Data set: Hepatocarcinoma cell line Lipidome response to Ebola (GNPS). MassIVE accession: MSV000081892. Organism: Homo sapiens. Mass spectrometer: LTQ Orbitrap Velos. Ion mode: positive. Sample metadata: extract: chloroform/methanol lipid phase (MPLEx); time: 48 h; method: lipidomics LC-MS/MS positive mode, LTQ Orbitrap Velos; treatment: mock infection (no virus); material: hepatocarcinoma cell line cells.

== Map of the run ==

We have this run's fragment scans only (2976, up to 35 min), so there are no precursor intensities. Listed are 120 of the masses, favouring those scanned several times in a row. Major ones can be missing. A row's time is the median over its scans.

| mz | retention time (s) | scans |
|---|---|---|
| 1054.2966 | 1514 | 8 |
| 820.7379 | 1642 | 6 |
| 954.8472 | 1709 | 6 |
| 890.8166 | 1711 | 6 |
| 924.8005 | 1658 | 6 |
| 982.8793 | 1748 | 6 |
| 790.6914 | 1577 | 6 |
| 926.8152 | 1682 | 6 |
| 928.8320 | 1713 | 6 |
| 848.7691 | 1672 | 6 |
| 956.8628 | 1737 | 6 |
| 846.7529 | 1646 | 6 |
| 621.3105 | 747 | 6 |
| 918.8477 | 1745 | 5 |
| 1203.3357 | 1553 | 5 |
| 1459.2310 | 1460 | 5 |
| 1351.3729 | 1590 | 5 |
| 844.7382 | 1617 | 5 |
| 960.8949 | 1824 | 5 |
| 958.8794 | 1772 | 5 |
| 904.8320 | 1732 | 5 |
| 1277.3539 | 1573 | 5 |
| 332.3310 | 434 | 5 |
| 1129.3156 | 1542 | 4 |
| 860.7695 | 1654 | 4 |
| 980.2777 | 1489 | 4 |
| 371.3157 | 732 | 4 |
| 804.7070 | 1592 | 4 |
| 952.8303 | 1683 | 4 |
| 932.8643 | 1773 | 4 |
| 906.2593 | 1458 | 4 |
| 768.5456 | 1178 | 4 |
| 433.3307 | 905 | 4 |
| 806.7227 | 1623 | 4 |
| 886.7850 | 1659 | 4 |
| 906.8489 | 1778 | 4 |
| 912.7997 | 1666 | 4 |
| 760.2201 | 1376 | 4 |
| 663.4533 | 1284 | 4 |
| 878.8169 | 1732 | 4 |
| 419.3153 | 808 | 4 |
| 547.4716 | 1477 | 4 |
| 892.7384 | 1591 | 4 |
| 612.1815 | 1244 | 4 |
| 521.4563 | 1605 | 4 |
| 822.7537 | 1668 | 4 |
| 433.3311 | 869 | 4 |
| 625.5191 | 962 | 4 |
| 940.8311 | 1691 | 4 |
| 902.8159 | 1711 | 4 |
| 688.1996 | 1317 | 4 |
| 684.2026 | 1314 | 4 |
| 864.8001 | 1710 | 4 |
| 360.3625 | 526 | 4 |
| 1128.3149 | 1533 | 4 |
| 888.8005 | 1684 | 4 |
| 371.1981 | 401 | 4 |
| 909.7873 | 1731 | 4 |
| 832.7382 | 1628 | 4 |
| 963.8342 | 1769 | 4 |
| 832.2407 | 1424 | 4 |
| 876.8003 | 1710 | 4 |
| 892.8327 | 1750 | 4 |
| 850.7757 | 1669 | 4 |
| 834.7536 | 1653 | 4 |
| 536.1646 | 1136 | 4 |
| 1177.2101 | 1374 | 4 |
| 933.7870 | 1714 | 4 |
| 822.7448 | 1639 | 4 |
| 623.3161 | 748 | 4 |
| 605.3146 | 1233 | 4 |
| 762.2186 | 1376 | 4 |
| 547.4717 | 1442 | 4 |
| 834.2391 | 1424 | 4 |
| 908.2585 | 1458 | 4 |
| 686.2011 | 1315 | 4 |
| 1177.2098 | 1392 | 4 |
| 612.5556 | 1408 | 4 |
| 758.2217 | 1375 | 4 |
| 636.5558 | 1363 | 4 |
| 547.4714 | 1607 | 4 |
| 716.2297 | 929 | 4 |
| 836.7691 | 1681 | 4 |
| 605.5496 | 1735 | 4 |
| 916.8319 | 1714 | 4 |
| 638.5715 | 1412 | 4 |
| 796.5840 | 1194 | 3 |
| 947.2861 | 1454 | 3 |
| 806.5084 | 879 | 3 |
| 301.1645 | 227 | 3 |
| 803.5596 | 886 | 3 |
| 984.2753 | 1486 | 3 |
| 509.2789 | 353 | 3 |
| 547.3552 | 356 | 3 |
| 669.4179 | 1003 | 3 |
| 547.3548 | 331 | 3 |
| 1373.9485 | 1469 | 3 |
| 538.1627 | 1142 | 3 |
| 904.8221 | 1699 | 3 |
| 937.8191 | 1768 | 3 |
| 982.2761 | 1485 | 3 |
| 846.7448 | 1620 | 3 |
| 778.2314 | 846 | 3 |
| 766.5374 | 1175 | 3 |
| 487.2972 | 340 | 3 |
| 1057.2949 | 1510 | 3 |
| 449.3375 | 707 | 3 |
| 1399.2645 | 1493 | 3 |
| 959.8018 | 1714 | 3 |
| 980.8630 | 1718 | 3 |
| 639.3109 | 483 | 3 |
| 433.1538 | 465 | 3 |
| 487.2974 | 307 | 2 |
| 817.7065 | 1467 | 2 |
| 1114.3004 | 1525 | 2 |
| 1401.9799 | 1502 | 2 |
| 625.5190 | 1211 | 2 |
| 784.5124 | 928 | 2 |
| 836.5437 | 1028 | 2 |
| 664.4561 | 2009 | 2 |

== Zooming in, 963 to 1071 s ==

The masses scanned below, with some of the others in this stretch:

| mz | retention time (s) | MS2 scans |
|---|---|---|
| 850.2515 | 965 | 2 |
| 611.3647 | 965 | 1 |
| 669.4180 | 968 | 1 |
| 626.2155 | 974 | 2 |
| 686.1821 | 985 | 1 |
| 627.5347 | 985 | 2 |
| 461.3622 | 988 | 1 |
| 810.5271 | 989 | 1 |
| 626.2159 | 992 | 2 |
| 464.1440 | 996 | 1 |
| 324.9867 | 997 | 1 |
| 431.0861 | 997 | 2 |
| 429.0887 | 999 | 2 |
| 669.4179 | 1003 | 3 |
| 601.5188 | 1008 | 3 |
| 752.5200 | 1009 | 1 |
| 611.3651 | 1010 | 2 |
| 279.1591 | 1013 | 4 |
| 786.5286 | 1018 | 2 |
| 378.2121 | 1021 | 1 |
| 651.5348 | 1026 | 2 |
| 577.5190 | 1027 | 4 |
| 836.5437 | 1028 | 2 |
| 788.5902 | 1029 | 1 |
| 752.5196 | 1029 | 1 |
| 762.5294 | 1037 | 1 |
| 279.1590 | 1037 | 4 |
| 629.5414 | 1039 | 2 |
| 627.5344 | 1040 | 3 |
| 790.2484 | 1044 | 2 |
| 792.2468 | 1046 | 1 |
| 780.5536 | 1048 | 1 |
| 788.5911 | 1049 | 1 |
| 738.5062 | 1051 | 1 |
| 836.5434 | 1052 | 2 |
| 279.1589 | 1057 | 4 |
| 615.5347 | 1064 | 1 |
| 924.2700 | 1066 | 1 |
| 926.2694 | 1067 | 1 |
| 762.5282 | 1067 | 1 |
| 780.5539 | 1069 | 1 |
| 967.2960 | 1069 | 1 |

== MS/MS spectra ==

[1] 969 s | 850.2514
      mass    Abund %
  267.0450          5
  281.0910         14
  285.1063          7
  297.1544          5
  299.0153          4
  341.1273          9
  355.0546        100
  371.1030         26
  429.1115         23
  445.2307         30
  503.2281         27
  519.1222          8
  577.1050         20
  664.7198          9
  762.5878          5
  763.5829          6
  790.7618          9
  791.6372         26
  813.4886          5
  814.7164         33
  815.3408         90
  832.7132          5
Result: Reads as siloxane background ion. A better scan would help confirm this. (p = 0.93)

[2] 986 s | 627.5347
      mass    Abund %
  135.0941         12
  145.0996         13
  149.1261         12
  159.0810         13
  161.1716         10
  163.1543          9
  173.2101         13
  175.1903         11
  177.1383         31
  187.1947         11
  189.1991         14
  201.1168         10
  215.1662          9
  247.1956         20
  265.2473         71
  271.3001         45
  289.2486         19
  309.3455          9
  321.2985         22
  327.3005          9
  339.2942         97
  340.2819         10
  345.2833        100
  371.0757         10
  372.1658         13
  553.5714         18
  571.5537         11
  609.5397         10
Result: Tentative composition C41H71O4+. Much of the strong signal is not assigned to this ion.

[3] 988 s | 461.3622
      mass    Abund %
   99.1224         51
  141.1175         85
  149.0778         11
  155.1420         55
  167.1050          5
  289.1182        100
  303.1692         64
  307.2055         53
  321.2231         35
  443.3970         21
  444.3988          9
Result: The ion is C29H49O4+. A better scan would help confirm this. Much of the strong signal is not assigned to this ion.

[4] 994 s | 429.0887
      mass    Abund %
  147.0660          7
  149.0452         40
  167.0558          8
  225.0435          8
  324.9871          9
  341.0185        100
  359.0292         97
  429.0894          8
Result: Reads as siloxane background ion. (p = 0.95)

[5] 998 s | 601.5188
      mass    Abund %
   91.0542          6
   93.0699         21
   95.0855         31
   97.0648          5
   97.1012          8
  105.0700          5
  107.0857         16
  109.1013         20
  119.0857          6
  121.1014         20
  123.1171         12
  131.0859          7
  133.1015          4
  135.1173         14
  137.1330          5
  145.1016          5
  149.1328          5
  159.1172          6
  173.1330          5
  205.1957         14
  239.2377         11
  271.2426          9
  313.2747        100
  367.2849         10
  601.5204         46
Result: Tentative composition C39H69O4+.
Fragment ions:
- 91.0542: C7H7+
- 93.0699: C7H9+
- 95.0855: C7H11+
- 97.0648: C6H9O+
- 97.1012: C7H13+
- 105.0700: C8H9+
- 107.0857: C8H11+
- 109.1013: C8H13+
- 119.0857: C9H11+
- 121.1014: C9H13+
- 123.1171: C9H15+
- 131.0859: C10H11+
- 133.1015: C10H13+
- 135.1173: C10H15+
- 137.1330: C10H17+
- 145.1016: C11H13+
- 149.1328: C11H17+
- 159.1172: C12H15+
- 173.1330: C13H17+
- 205.1957: C15H25+
- 239.2377: C16H31O+
- 271.2426: C20H31+
- 313.2747: C19H37O3+
- 367.2849: C22H39O4+
- 601.5204: C39H69O4+ (precursor)

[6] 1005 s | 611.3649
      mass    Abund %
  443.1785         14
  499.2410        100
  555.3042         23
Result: Tentative composition C40H52O3P+. (p = 0.66). Class: Benzene and substituted derivatives.
Fragment ions:
- 443.1785: C28H28O3P+ (C12H24 lost)
- 499.2410: C32H36O3P+ (C8H16 lost)
- 555.3042: C36H44O3P+ (C4H8 lost)
Candidates for C40H51O3P [M+H]+, with the chance of each:
- CC(C)(C)c1ccc(OP(Oc2ccc(-c3ccccc3)cc2)Oc2ccc(C(C)(C)C)cc2C(C)(C)C)c(C(C)(C)C)c1 (in silico), p=0.10
- not listed, p=0.90

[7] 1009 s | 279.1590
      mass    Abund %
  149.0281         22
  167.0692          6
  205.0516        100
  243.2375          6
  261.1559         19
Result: The ion is C16H23O4+. A better scan would help confirm this. Much of the strong signal is not assigned to this ion.

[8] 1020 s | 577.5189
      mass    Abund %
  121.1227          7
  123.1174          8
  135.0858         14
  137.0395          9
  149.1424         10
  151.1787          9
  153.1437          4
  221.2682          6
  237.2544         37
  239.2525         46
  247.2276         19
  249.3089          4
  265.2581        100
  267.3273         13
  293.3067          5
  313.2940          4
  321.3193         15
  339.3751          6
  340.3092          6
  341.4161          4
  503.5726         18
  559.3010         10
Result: Tentative composition C37H69O4+. Much of the strong signal is not assigned to this ion.

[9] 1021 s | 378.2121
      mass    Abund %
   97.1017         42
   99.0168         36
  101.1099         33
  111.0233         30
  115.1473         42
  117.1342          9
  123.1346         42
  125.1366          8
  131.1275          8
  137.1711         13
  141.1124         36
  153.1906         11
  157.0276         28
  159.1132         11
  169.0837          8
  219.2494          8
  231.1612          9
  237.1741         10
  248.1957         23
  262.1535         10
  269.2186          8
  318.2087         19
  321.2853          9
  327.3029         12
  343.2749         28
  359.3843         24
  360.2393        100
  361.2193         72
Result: By mass alone: 159.1132 C7H15N2O2+, 97.1017 C7H13+. No formula scored well. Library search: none.

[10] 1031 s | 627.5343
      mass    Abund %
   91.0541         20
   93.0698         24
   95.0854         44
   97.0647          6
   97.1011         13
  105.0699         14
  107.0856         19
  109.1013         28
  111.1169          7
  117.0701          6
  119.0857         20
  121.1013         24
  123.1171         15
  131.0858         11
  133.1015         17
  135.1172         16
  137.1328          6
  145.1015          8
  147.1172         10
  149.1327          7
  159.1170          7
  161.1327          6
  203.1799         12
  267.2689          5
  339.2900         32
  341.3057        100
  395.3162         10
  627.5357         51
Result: Tentative composition C41H71O4+. (p = 0.80). Class: Glycerolipids.
Fragment ions:
- 91.0541: C7H7+
- 93.0698: C7H9+
- 95.0854: C7H11+
- 97.0647: C6H9O+
- 97.1011: C7H13+
- 105.0699: C8H9+
- 107.0856: C8H11+
- 109.1013: C8H13+
- 111.1169: C8H15+
- 117.0701: C9H9+
- 119.0857: C9H11+
- 121.1013: C9H13+
- 123.1171: C9H15+
- 131.0858: C10H11+
- 133.1015: C10H13+
- 135.1172: C10H15+
- 137.1328: C10H17+
- 145.1015: C11H13+
- 147.1172: C11H15+
- 149.1327: C11H17+
- 159.1170: C12H15+
- 161.1327: C12H17+
- 203.1799: C15H23+
- 267.2689: C18H35O+
- 339.2900: C21H39O3+
- 341.3057: C21H41O3+
- 395.3162: C24H43O4+
- 627.5357: C41H71O4+ (precursor)

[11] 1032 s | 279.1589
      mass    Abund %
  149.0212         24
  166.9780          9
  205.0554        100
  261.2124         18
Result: The ion is C16H23O4+. A better scan would help confirm this. Much of the strong signal is not assigned to this ion.

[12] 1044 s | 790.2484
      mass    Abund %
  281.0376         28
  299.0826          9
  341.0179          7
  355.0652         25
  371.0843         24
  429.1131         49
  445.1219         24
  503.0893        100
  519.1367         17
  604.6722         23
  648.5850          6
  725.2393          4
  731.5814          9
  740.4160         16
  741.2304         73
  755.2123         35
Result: Reads as siloxane background ion. A better scan would help confirm this. (p = 0.93)

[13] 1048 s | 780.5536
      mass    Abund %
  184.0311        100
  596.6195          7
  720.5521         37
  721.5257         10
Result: A weak lead: PC 36:5, C44H78NO8P, [M+H]+. (p = 0.68)

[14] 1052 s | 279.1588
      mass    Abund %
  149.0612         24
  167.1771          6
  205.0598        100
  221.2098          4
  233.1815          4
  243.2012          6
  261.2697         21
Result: The ion is C16H23O4+. A better scan would help confirm this. Much of the strong signal is not assigned to this ion.

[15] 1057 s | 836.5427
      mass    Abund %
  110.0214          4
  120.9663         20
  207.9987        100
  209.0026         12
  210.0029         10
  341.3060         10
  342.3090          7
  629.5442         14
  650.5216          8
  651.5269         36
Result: The ion is C46H79NO10P+. (p = 0.98). Class: Glycerophospholipids. A better scan would help confirm this.
Fragment ions:
- 341.3060: C21H41O3+

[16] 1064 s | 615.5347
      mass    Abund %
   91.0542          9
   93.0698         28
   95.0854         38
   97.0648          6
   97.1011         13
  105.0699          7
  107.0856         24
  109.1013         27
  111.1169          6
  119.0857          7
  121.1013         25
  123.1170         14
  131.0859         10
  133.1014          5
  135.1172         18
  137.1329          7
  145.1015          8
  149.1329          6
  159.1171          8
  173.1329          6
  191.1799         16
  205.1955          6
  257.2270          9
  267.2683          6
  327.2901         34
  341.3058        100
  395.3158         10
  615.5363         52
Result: Tentative composition C40H71O4+. (p = 0.87). Class: Glycerolipids.
Fragment ions:
- 91.0542: C7H7+
- 93.0698: C7H9+
- 95.0854: C7H11+
- 97.0648: C6H9O+
- 97.1011: C7H13+
- 105.0699: C8H9+
- 107.0856: C8H11+
- 109.1013: C8H13+
- 111.1169: C8H15+
- 119.0857: C9H11+
- 121.1013: C9H13+
- 123.1170: C9H15+
- 131.0859: C10H11+
- 133.1014: C10H13+
- 135.1172: C10H15+
- 137.1329: C10H17+
- 145.1015: C11H13+
- 149.1329: C11H17+
- 159.1171: C12H15+
- 173.1329: C13H17+
- 191.1799: C14H23+
- 205.1955: C15H25+
- 257.2270: C19H29+
- 267.2683: C18H35O+
- 327.2901: C20H39O3+
- 341.3058: C21H41O3+
- 395.3158: C24H43O4+
- 615.5363: C40H71O4+ (precursor)

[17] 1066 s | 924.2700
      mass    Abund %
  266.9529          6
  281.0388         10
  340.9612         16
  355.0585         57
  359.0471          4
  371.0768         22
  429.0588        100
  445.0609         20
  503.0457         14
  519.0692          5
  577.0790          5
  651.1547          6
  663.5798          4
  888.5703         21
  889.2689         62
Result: Reads as siloxane background ion. A better scan would help confirm this. (p = 0.93)

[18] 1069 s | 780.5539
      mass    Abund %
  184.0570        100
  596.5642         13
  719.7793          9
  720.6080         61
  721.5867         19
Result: Tentative composition C44H79NO8P+. A better scan would help confirm this.

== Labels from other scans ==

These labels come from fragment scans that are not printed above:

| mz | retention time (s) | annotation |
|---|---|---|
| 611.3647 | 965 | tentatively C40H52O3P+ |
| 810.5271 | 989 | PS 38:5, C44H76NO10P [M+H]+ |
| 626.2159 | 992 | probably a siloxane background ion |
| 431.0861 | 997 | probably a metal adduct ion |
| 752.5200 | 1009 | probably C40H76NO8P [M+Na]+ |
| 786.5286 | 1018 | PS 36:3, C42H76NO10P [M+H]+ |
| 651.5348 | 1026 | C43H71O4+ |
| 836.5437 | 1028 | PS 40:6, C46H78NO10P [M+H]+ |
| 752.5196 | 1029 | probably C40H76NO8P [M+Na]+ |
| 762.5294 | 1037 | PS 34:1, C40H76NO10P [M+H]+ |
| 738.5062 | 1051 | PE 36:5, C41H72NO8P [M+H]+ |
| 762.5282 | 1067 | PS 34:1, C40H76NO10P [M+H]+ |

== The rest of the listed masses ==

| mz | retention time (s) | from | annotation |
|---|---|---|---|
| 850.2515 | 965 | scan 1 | probably a siloxane background ion |
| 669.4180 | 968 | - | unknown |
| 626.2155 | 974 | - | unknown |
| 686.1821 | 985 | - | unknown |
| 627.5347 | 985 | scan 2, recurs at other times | tentatively C41H71O4+ (the spectrum may be mixed) (perhaps background, or a peak's tail) |
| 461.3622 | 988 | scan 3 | probably C29H49O4+ (the spectrum may be mixed) |
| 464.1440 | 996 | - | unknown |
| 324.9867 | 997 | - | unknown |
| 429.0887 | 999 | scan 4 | probably a siloxane background ion |
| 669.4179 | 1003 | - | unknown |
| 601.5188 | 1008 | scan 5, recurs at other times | tentatively C39H69O4+ (perhaps background, or a peak's tail) |
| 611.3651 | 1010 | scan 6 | tentatively C40H52O3P+ |
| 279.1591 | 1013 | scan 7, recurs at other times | probably C16H23O4+ (the spectrum may be mixed) (perhaps background, or a peak's tail) |
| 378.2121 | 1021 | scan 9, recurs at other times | unknown (perhaps background, or a peak's tail) |
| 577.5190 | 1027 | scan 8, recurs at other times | tentatively C37H69O4+ (the spectrum may be mixed) (perhaps background, or a peak's tail) |
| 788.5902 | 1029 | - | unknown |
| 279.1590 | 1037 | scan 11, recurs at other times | probably C16H23O4+ (the spectrum may be mixed) (perhaps background, or a peak's tail) |
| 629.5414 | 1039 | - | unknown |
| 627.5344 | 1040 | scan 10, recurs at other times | tentatively C41H71O4+ (perhaps background, or a peak's tail) |
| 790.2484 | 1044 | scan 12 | probably a siloxane background ion |
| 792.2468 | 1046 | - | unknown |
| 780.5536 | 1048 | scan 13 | tentatively PC 36:5, C44H78NO8P [M+H]+ |
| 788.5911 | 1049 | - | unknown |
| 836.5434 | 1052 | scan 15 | probably C46H79NO10P+ |
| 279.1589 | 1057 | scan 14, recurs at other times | probably C16H23O4+ (the spectrum may be mixed) (perhaps background, or a peak's tail) |
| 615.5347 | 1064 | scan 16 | tentatively C40H71O4+ |
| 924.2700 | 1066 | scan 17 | probably a siloxane background ion |
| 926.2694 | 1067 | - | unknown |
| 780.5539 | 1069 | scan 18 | tentatively C44H79NO8P+ |
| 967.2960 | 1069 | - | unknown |